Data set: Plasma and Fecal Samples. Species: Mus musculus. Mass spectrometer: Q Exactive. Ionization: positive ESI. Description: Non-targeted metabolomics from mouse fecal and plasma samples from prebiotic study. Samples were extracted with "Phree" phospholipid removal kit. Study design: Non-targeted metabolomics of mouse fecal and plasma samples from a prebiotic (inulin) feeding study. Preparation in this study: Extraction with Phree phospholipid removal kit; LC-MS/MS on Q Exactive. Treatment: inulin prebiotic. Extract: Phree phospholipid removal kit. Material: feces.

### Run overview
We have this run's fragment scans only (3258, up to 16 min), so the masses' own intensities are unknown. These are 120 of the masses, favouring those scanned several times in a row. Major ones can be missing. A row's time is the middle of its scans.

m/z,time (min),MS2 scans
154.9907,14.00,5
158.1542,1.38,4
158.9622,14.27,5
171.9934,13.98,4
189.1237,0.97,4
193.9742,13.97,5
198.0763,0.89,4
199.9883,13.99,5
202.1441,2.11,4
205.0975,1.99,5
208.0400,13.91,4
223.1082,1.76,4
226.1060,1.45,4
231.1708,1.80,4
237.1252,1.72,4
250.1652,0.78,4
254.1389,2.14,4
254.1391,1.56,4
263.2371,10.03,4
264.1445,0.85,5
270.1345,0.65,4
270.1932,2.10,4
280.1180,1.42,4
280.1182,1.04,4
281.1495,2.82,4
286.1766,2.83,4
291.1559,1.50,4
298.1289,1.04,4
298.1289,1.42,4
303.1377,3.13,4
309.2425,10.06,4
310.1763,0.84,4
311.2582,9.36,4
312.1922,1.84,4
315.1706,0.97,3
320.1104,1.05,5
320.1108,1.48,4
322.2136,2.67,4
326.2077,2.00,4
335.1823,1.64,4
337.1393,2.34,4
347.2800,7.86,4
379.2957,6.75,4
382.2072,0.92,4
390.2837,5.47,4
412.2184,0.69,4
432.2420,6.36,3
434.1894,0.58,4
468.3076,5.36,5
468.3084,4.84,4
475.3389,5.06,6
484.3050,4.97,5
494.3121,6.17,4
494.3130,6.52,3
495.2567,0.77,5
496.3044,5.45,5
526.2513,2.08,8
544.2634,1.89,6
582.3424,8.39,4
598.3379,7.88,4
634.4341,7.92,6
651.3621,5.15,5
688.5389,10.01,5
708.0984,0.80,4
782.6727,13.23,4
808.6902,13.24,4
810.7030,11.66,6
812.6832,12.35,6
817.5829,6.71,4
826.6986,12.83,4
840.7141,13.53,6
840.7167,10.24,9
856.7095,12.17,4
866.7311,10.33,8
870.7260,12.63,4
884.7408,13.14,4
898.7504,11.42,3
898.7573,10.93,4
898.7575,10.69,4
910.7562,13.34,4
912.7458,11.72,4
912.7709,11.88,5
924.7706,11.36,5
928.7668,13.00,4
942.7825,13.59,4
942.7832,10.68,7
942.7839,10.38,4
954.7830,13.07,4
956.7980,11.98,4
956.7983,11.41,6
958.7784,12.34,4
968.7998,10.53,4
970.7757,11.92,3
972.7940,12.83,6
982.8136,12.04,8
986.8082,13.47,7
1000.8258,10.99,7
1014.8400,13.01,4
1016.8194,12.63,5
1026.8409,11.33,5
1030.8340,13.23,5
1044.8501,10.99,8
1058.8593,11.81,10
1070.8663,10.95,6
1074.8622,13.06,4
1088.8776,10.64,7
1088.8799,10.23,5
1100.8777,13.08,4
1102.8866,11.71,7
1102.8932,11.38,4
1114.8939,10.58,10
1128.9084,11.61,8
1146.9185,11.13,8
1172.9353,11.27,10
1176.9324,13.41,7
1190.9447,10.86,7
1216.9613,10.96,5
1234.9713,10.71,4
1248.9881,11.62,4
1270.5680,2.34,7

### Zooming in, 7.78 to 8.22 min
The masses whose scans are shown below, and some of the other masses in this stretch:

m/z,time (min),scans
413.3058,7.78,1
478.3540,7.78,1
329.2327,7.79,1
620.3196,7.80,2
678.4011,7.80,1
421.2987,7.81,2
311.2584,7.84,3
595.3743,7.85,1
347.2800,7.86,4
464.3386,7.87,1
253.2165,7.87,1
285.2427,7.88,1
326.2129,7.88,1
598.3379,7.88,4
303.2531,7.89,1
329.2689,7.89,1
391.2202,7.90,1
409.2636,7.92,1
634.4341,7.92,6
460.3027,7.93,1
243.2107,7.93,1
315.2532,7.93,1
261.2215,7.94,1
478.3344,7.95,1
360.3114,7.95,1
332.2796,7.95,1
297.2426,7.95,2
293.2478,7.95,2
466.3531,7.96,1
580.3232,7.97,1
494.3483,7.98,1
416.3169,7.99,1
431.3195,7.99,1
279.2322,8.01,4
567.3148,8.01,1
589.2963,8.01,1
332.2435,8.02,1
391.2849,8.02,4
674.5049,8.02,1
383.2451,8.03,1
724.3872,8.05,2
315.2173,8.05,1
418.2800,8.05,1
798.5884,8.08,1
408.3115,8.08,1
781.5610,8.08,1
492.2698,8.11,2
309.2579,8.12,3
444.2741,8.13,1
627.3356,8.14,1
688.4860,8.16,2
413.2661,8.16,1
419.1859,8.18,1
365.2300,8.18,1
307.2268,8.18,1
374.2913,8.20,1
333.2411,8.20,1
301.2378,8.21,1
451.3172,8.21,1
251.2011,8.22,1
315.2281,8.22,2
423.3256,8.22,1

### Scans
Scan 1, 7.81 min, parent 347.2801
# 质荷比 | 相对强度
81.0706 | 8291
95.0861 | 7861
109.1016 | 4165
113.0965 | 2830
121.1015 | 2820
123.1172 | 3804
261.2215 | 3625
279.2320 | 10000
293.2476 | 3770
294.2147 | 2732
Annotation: C19H39O5+; most likely C19H38O5 as [M+H]+. No structure assigned. Likely class: Fatty Acyls.
Peaks: 81.0706 C6H9+; 95.0861 C7H11+; 109.1016 C8H13+; 113.0965 C7H13O+; 121.1015 C9H13+; 123.1172 C9H15+; 261.2215 C18H29O+; 279.2320 C18H31O2+; 293.2476 C19H33O2+ loss of 3 H2O
Possible structures for C19H38O5 [M+H]+ (probability): methyl 9,10,18-trihydroxyoctadecanoate, COC(=O)CCCCCCCC(O)C(O)CCCCCCCCO 4%; 9,18-dihydroxy-10-methoxyoctadecanoic acid, COC(CCCCCCCCO)C(O)CCCCCCCC(=O)O 4%; 10,18-dihydroxy-9-methoxyoctadecanoic acid, COC(CCCCCCCC(=O)O)C(O)CCCCCCCCO 4%; something else 88%

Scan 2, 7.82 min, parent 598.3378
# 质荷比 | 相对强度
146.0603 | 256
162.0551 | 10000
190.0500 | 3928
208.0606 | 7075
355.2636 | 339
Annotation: Formula candidates: C34H48NO8+, score 0.82; C27H53NO11P+, score 0.08. If C34H48NO8+: fragment formulas: 208.0606 C10H10NO4+, 190.0500 C10H8NO3+, 162.0551 C9H8NO2+.

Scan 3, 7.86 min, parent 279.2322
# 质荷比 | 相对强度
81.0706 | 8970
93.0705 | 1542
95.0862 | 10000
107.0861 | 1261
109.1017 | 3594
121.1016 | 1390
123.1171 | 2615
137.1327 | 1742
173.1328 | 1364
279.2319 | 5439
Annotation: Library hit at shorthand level: FA 18:3 | C18H30O2 | [M+H]+.
Peaks: 81.0706 C6H9+; 93.0705 C7H9+; 95.0862 C7H11+; 107.0861 C8H11+; 109.1017 C8H13+; 121.1016 C9H13+; 123.1171 C9H15+; 137.1327 C10H17+; 279.2319 C18H31O2+ precursor

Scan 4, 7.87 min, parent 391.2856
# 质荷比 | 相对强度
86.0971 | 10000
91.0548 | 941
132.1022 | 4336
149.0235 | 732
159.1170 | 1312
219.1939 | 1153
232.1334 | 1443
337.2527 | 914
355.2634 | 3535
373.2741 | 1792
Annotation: Fragments with one fitting formula: 159.1170 C12H15+, 132.1022 C6H14NO2+, 91.0548 C7H7+, 86.0971 C5H12N+. Often a marker: 86.0971 (leucine or isoleucine immonium); isomers are possible.

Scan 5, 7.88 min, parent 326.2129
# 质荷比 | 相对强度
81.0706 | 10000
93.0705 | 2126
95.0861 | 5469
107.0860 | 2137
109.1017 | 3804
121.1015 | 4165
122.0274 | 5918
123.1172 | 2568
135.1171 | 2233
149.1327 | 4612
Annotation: Likely S-farnesylcysteine, CC(C)=CCCC(C)=CCCC(C)=CCSCC(N)C(=O)O (C18H31NO2S, [M+H]+). Likely class: Prenol lipids.
Peaks: 81.0706 C6H9+; 93.0705 C7H9+; 95.0861 C7H11+; 107.0860 C8H11+; 109.1017 C8H13+; 121.1015 C9H13+; 122.0274 C3H8NO2S+; 123.1172 C9H15+ (*C=C(C)CCC=C(C)C); 135.1171 C10H15+; 149.1327 C11H17+
Possible structures for C18H31NO2S [M+H]+ (probability): S-farnesylcysteine, CC(C)=CCCC(C)=CCCC(C)=CCSCC(N)C(=O)O 70%; CC(C)=CCCC(C)=CCCC(C)=CCNC(CS)C(=O)O 8%; something else 22%

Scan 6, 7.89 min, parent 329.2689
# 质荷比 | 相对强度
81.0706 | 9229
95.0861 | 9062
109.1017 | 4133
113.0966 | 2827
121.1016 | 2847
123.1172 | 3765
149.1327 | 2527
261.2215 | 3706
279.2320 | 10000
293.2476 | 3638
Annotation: Elutes with scan 1, and the two masses fit one molecule, C19H38O5, as [M+H]+ there and [M+H-H2O]+ here. Without that clue: Tentatively the lipid FA 18:1;O2 methyl ester (C19H36O4, [M+H]+).
Peaks: 81.0706 C6H9+; 95.0861 C7H11+; 109.1017 C8H13+; 113.0966 C7H13O+; 121.1016 C9H13+; 123.1172 C9H15+; 149.1327 C11H17+; 261.2215 C18H29O+; 279.2320 C18H31O2+; 293.2476 C19H33O2+ loss of 2 H2O

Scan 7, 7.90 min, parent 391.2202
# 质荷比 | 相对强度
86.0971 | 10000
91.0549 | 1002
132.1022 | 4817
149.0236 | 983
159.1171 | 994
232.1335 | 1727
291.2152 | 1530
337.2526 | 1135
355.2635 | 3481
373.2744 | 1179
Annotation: Fragments with one fitting formula: 159.1171 C12H15+, 132.1022 C6H14NO2+, 91.0549 C7H7+, 86.0971 C5H12N+. Often a marker: 86.0971 (leucine or isoleucine immonium); isomers are possible.

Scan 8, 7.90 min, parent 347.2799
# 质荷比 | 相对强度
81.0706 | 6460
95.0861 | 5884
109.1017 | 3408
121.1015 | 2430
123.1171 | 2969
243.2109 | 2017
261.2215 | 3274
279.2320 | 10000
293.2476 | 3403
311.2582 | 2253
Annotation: C19H39O5+; most likely C19H38O5 as [M+H]+. No structure assigned.
Peaks: 81.0706 C6H9+; 95.0861 C7H11+; 109.1017 C8H13+; 121.1015 C9H13+; 123.1171 C9H15+; 243.2109 C18H27+; 261.2215 C18H29O+; 279.2320 C18H31O2+; 293.2476 C19H33O2+ loss of 3 H2O; 311.2582 C19H35O3+ loss of 2 H2O
Possible structures for C19H38O5 [M+H]+ (probability): methyl 9,10,18-trihydroxyoctadecanoate, COC(=O)CCCCCCCC(O)C(O)CCCCCCCCO 4%; 9,18-dihydroxy-10-methoxyoctadecanoic acid, COC(CCCCCCCCO)C(O)CCCCCCCC(=O)O 4%; 10,18-dihydroxy-9-methoxyoctadecanoic acid, COC(CCCCCCCC(=O)O)C(O)CCCCCCCCO 4%; something else 88%

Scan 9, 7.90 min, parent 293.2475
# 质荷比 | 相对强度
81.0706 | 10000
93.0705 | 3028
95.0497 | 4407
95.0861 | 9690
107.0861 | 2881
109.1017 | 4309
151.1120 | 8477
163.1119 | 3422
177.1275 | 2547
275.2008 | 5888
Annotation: Appears at about the same time as scan 6, and the two masses fit one molecule, C19H36O4, as [M+H]+ there and [M+H-2H2O]+ here. The ion is then C19H33O2+.
Peaks: 81.0706 C6H9+; 93.0705 C7H9+; 95.0497 C6H7O+; 95.0861 C7H11+; 107.0861 C8H11+; 109.1017 C8H13+; 151.1120 C10H15O+; 163.1119 C11H15O+; 177.1275 C12H17O+

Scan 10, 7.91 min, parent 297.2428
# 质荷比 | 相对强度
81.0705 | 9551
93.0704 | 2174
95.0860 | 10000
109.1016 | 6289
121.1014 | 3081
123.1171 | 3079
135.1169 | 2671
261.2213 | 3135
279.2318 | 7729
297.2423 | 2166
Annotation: The ion is C18H33O3+. May be an in-source fragment.
Peaks: 81.0705 C6H9+; 93.0704 C7H9+; 95.0860 C7H11+; 109.1016 C8H13+; 121.1014 C9H13+; 123.1171 C9H15+; 135.1169 C10H15+; 261.2213 C18H29O+ loss of 2 H2O; 279.2318 C18H31O2+ loss of H2O; 297.2423 C18H33O3+ precursor

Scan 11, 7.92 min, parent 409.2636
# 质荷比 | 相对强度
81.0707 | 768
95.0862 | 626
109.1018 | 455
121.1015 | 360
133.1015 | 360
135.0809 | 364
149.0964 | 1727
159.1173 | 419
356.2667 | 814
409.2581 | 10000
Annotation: Fragments with one fitting formula: 159.1173 C12H15+, 149.0964 C10H13O+, 135.0809 C9H11O+, 133.1015 C10H13+, 121.1015 C9H13+, 109.1018 C8H13+, 95.0862 C7H11+, 81.0707 C6H9+.

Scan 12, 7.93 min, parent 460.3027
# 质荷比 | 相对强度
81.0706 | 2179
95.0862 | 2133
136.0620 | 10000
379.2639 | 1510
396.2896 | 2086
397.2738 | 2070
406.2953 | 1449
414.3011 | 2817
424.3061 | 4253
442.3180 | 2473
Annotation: Ion formula probably C25H43NNaO5+. This ion alone may not settle the call.
Peaks: 81.0706 C6H9+; 95.0862 C7H11+; 396.2896 C24H39NNaO2+ loss of CH2O2 + H2O; 397.2738 C24H38NaO3+ loss of CH5NO2

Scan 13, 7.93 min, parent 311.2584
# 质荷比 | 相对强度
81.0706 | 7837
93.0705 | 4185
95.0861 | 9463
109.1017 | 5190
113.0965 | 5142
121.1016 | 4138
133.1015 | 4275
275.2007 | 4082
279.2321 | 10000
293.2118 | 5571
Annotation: Elutes with scan 6, and the two masses fit one molecule, C19H36O4, as [M+H]+ there and [M+H-H2O]+ here. So this ion is probably C19H35O3+.
Peaks: 81.0706 C6H9+; 93.0705 C7H9+; 95.0861 C7H11+; 109.1017 C8H13+; 113.0965 C7H13O+; 121.1016 C9H13+; 133.1015 C10H13+; 279.2321 C18H31O2+ loss of CH4O

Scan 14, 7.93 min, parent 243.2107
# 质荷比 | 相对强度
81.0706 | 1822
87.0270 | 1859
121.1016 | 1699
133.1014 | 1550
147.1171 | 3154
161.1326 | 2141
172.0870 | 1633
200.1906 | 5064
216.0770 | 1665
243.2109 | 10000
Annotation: Ion formula probably C18H27+.
Peaks: 81.0706 C6H9+; 121.1016 C9H13+; 133.1014 C10H13+; 147.1171 C11H15+ loss of C7H12; 161.1326 C12H17+ loss of C6H10; 243.2109 C18H27+ precursor

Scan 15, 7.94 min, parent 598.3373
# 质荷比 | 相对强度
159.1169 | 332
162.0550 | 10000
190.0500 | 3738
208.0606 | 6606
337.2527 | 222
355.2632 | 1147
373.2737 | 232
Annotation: Formula candidates: C34H48NO8+, score 0.78; C27H53NO11P+, score 0.13. If C34H48NO8+: fragments: 355.2632 C24H35O2+, 208.0606 C10H10NO4+, 190.0500 C10H8NO3+, 162.0550 C9H8NO2+.

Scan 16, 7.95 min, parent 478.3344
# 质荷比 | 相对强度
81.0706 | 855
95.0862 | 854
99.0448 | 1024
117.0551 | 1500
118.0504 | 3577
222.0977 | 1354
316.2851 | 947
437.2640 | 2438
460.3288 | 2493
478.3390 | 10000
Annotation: Fragments with one fitting formula: 118.0504 C4H8NO3+, 117.0551 C5H9O3+, 99.0448 C5H7O2+, 95.0862 C7H11+, 81.0706 C6H9+.

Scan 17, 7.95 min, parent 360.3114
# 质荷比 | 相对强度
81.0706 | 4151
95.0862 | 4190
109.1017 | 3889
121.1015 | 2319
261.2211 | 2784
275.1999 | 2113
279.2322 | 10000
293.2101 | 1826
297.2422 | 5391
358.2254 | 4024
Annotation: Ion formula probably C20H42NO4+.
Peaks: 81.0706 C6H9+; 95.0862 C7H11+; 109.1017 C8H13+; 121.1015 C9H13+; 261.2211 C18H29O+; 279.2322 C18H31O2+; 297.2422 C18H33O3+

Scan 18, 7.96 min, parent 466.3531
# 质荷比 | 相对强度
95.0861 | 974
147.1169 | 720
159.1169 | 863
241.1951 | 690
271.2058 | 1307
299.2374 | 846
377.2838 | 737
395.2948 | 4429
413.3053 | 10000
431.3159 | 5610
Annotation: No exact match. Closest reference: trihydroxycholestanoic acid, CC(CCCC(C)C1CCC2C3C(O)CC4CC(O)CCC4(C)C3CC(O)C12C)C(=O)O ([M+NH4]+ 468.3684), shifted by -2.0157 (-H2). Ion C27H48NO5+, neutral C27H44O5. Reads as two fewer hydrogens (one more ring or double bond). The formula is firmer than the structure.
Peaks: 95.0861 C7H11+; 147.1169 C11H15+; 159.1169 C12H15+; 241.1951 C18H25+; 377.2838 C27H37O+; 395.2948 C27H39O2+; 413.3053 C27H41O3+ loss of 2 H2O + NH3; 431.3159 C27H43O4+ loss of H2O + NH3

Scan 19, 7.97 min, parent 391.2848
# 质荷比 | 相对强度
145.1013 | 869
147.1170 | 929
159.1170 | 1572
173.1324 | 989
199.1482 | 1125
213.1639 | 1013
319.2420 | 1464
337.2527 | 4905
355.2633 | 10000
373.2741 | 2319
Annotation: C24H39O4+; most likely C24H38O4 as [M+H]+. No structure assigned.
Peaks: 145.1013 C11H13+; 147.1170 C11H15+; 159.1170 C12H15+; 173.1324 C13H17+; 199.1482 C15H19+; 213.1639 C16H21+; 319.2420 C24H31+; 337.2527 C24H33O+ loss of 3 H2O; 355.2633 C24H35O2+ loss of 2 H2O; 373.2741 C24H37O3+ loss of H2O
Possible structures for C24H38O4 [M+H]+ (probability): CC(CCC(=O)O)C1CCC2C3CC(=O)C4CC(O)CCC4(C)C3CCC12C 9%; 3beta,7beta-Dihydroxychol-5-en-24-oic Acid, CC(CCC(=O)O)C1CCC2C3C(O)C=C4CC(O)CCC4(C)C3CCC12C 5%; something else 86%

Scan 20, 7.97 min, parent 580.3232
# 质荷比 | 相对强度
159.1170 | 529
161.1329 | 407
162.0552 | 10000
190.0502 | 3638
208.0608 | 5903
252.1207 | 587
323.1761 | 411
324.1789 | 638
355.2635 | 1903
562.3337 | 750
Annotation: Fragments with one fitting formula: 159.1170 C12H15+. Formula candidates: C29H46N3O9+, score 0.46; C27H51NO10P+, score 0.11.

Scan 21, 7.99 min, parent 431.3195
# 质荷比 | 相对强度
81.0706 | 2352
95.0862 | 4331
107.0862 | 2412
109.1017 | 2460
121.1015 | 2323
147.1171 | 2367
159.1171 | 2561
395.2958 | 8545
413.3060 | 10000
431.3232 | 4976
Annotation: Fragments with one fitting formula: 159.1171 C12H15+, 147.1171 C11H15+, 121.1015 C9H13+, 109.1017 C8H13+, 107.0862 C8H11+, 95.0862 C7H11+, 81.0706 C6H9+.

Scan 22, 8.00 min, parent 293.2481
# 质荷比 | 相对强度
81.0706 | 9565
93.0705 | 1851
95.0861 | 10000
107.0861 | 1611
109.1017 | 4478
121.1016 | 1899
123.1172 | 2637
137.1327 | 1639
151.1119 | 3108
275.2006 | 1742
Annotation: Appears at about the same time as scan 6, and the two masses fit one molecule, C19H36O4, as [M+H]+ there and [M+H-2H2O]+ here. That would make the ion C19H33O2+.
Peaks: 81.0706 C6H9+; 93.0705 C7H9+; 95.0861 C7H11+; 107.0861 C8H11+; 109.1017 C8H13+; 121.1016 C9H13+; 123.1172 C9H15+; 137.1327 C10H17+; 151.1119 C10H15O+

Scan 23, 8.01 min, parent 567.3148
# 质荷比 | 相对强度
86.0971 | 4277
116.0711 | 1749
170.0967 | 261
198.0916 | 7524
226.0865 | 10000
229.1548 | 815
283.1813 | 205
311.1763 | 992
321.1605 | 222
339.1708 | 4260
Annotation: Fragments with one fitting formula: 116.0711 C5H10NO2+, 86.0971 C5H12N+. Often a marker: 86.0971 (leucine or isoleucine immonium); isomers are possible.

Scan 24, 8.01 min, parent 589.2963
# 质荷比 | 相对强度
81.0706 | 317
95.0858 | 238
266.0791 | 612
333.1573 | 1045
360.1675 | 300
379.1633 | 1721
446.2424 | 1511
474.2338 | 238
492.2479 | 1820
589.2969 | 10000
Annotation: Fragments with one fitting formula: 95.0858 C7H11+, 81.0706 C6H9+.

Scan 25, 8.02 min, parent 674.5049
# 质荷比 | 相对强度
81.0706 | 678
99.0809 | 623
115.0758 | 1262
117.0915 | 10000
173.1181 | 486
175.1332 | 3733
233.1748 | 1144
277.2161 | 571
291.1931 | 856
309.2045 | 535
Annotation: [M+NH4]+ of C33H68O12; best candidate, uncertain: PPG (11), CC(O)COC(C)COC(C)COC(C)COC(C)COC(C)COC(C)COC(C)COC(C)COC(C)COC(C)CO.
Peaks: 81.0706 C6H9+; 99.0809 C6H11O+; 115.0758 C6H11O2+; 117.0915 C6H13O2+; 173.1181 C9H17O3+; 175.1332 C9H19O3+; 233.1748 C12H25O4+; 277.2161 C18H29O2+
Possible structures for C33H68O12 [M+NH4]+ (probability): PPG (11), CC(O)COC(C)COC(C)COC(C)COC(C)COC(C)COC(C)COC(C)COC(C)COC(C)COC(C)CO 68%; something else 32%

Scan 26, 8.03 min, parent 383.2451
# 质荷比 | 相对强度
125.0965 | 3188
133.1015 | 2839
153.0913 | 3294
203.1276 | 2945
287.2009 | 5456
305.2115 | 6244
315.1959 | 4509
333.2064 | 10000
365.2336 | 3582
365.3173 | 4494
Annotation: Fragments with one fitting formula: 133.1015 C10H13+, 125.0965 C8H13O+. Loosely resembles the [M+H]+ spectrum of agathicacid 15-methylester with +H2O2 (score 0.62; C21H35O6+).

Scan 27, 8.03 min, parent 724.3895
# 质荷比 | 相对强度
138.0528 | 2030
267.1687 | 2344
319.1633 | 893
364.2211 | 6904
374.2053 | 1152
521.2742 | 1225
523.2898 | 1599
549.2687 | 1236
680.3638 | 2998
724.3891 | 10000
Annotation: C36H55N5NaO9+; most likely C36H55N5O9 as [M+Na]+. No structure assigned. This ion alone may not settle the call.
Peaks: 138.0528 C5H9NNaO2+; 267.1687 C12H24N2NaO3+; 549.2687 C28H38N4NaO6+; 680.3638 C34H51N5NaO8+ loss of C2H4O; 724.3891 C36H55N5NaO9+ precursor

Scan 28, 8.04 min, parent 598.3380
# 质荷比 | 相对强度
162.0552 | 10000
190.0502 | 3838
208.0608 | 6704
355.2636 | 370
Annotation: Formula candidates: C34H48NO8+, score 0.84; C27H53NO11P+, score 0.08. If C34H48NO8+: assigned product ions: 208.0608 C10H10NO4+, 190.0502 C10H8NO3+, 162.0552 C9H8NO2+.

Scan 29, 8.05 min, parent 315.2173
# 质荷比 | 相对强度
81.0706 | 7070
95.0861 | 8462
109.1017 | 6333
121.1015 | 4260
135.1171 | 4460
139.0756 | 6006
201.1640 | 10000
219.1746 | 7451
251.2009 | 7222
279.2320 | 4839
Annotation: C17H31O5+; most likely C17H30O5 as [M+H]+. No structure assigned.
Peaks: 81.0706 C6H9+; 95.0861 C7H11+; 109.1017 C8H13+; 121.1015 C9H13+; 135.1171 C10H15+; 139.0756 C8H11O2+; 201.1640 C15H21+; 219.1746 C15H23O+; 251.2009 C16H27O2+ loss of CH2O2 + H2O

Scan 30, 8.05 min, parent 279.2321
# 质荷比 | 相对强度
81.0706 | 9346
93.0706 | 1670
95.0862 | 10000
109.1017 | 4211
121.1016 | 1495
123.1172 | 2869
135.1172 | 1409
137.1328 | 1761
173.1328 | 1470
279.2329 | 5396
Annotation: C18H30O2, seen as [M+H]+: FA 18:3.
Peaks: 81.0706 C6H9+; 93.0706 C7H9+; 95.0862 C7H11+; 109.1017 C8H13+; 121.1016 C9H13+; 123.1172 C9H15+; 135.1172 C10H15+; 137.1328 C10H17+; 279.2329 C18H31O2+ precursor

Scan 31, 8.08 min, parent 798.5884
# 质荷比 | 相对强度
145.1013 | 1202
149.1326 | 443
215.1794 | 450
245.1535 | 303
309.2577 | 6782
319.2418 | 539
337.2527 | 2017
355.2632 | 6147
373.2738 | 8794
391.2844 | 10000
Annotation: Likely 12-Ketolithocholic acid, CC(CCC(=O)O)C1CCC2C3CCC4CC(O)CCC4(C)C3CC(=O)C12C or a close isomer (C24H38O4, [2M+NH4]+). Likely class: Steroids and steroid derivatives. This ion alone may not settle the call.
Peaks: 145.1013 C11H13+; 149.1326 C11H17+; 215.1794 C16H23+; 309.2577 C23H33+; 319.2418 C24H31+; 337.2527 C24H33O+; 355.2632 C24H35O2+; 373.2738 C24H37O3+; 391.2844 C24H39O4+

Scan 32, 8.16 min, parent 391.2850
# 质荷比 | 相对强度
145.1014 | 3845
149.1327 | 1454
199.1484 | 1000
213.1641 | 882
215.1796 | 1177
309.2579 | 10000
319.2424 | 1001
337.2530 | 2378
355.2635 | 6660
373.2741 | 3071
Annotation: C24H38O4, seen as [M+H]+. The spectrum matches 12-Ketolithocholic acid, CC(CCC(=O)O)C1CCC2C3CCC4CC(O)CCC4(C)C3CC(=O)C12C (MSI level 2).
Peaks: 145.1014 C11H13+; 149.1327 C11H17+; 199.1484 C15H19+; 213.1641 C16H21+; 215.1796 C16H23+; 309.2579 C23H33+; 319.2424 C24H31+; 337.2530 C24H33O+ loss of 3 H2O; 355.2635 C24H35O2+ loss of 2 H2O; 373.2741 C24H37O3+ loss of H2O

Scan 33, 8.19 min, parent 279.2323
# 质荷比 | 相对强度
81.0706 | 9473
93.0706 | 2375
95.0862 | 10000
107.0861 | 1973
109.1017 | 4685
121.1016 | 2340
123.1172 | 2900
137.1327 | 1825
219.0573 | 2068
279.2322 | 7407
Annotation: The ion is C18H31O2+.
Peaks: 81.0706 C6H9+; 93.0706 C7H9+; 95.0862 C7H11+; 107.0861 C8H11+; 109.1017 C8H13+; 121.1016 C9H13+; 123.1172 C9H15+; 137.1327 C10H17+; 279.2322 C18H31O2+ precursor

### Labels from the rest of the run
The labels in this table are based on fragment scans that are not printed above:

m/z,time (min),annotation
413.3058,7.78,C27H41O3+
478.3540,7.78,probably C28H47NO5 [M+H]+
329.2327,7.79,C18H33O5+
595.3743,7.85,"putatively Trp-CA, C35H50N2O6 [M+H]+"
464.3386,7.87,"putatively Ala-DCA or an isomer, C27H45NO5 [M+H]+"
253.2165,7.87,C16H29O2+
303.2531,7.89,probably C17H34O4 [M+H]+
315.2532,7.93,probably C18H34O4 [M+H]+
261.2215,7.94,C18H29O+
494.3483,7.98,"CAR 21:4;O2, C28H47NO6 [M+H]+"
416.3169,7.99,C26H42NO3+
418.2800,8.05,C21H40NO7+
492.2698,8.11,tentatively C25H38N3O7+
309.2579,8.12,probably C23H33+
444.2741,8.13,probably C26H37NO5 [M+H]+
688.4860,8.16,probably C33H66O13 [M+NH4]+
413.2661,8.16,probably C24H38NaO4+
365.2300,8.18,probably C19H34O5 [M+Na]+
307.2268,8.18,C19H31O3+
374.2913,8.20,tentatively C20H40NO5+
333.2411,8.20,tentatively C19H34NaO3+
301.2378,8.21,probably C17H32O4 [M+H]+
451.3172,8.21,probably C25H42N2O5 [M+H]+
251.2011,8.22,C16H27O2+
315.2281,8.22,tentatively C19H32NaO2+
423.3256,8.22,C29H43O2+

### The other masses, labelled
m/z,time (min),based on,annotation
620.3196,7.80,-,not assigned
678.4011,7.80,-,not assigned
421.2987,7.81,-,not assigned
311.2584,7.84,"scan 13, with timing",probably [M+H-H2O]+ of the molecule that gives 329.2689 (tentatively FA 18:1;O2 methyl ester)
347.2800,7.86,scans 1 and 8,probably C19H38O5 [M+H]+
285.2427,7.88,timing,probably [M+H-H2O]+ of the molecule that gives 303.2531 (C17H34O4)
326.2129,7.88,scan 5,"likely S-farnesylcysteine, C18H31NO2S [M+H]+"
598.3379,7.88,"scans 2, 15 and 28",not assigned
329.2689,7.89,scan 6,"tentatively FA 18:1;O2 methyl ester, C19H36O4 [M+H]+"
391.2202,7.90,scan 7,not assigned
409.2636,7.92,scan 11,not assigned
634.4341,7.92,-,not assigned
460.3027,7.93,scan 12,tentatively C25H43NNaO5+
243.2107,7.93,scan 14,tentatively C18H27+
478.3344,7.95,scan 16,not assigned
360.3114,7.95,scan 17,tentatively C20H42NO4+
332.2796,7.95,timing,probably [M+NH4]+ of the molecule that gives 315.2532 (C18H34O4)
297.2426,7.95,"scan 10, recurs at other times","C18H33O3+ (perhaps background, or a peak's tail)"
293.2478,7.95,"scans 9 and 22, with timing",probably [M+H-2H2O]+ of the molecule that gives 329.2689 (tentatively FA 18:1;O2 methyl ester)
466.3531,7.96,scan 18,probably C27H44O5 [M+NH4]+
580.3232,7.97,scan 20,not assigned
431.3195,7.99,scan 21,not assigned
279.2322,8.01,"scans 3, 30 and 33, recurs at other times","putatively FA 18:3, C18H30O2 [M+H]+ (perhaps background, or a peak's tail)"
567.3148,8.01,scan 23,not assigned
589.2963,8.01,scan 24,not assigned
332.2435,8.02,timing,probably [M+NH4]+ of the molecule that gives 315.2173 (C17H30O5)
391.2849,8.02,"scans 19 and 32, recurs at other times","putatively 12-Ketolithocholic acid, C24H38O4 [M+H]+ (perhaps background, or a peak's tail)"
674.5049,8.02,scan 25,"tentatively PPG (11), C33H68O12 [M+NH4]+, usually a lab contaminant"
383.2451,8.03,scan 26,not assigned
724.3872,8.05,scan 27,probably C36H55N5O9 [M+Na]+
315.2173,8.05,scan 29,probably C17H30O5 [M+H]+
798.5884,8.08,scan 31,"likely 12-Ketolithocholic acid or an isomer, C24H38O4 [2M+NH4]+"
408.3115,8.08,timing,probably [M+NH4]+ of the molecule that gives 798.5884 (likely 12-Ketolithocholic acid or an isomer)
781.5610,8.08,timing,probably [2M+H]+ of the molecule that gives 798.5884 (likely 12-Ketolithocholic acid or an isomer)
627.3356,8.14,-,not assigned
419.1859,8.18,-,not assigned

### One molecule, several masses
- At 7.89 min, 2 masses probably come from one molecule, C17H34O4: 303.2531 [M+H]+ and 285.2427 [M+H-H2O]+.
- At 7.89 min, 3 masses probably come from one molecule, tentatively FA 18:1;O2 methyl ester (C19H36O4): 329.2689 [M+H]+, 311.2584 [M+H-H2O]+ and 293.2478 [M+H-2H2O]+.
- At 7.93 min, 2 masses probably come from one molecule, C18H34O4: 315.2532 [M+H]+ and 332.2796 [M+NH4]+.
- At 8.05 min, 2 masses probably come from one molecule, C17H30O5: 315.2173 [M+H]+ and 332.2435 [M+NH4]+.
- At 8.08 min, 3 masses probably come from one molecule, likely 12-Ketolithocholic acid or an isomer (C24H38O4): 798.5884 [2M+NH4]+, 408.3115 [M+NH4]+ and 781.5610 [2M+H]+.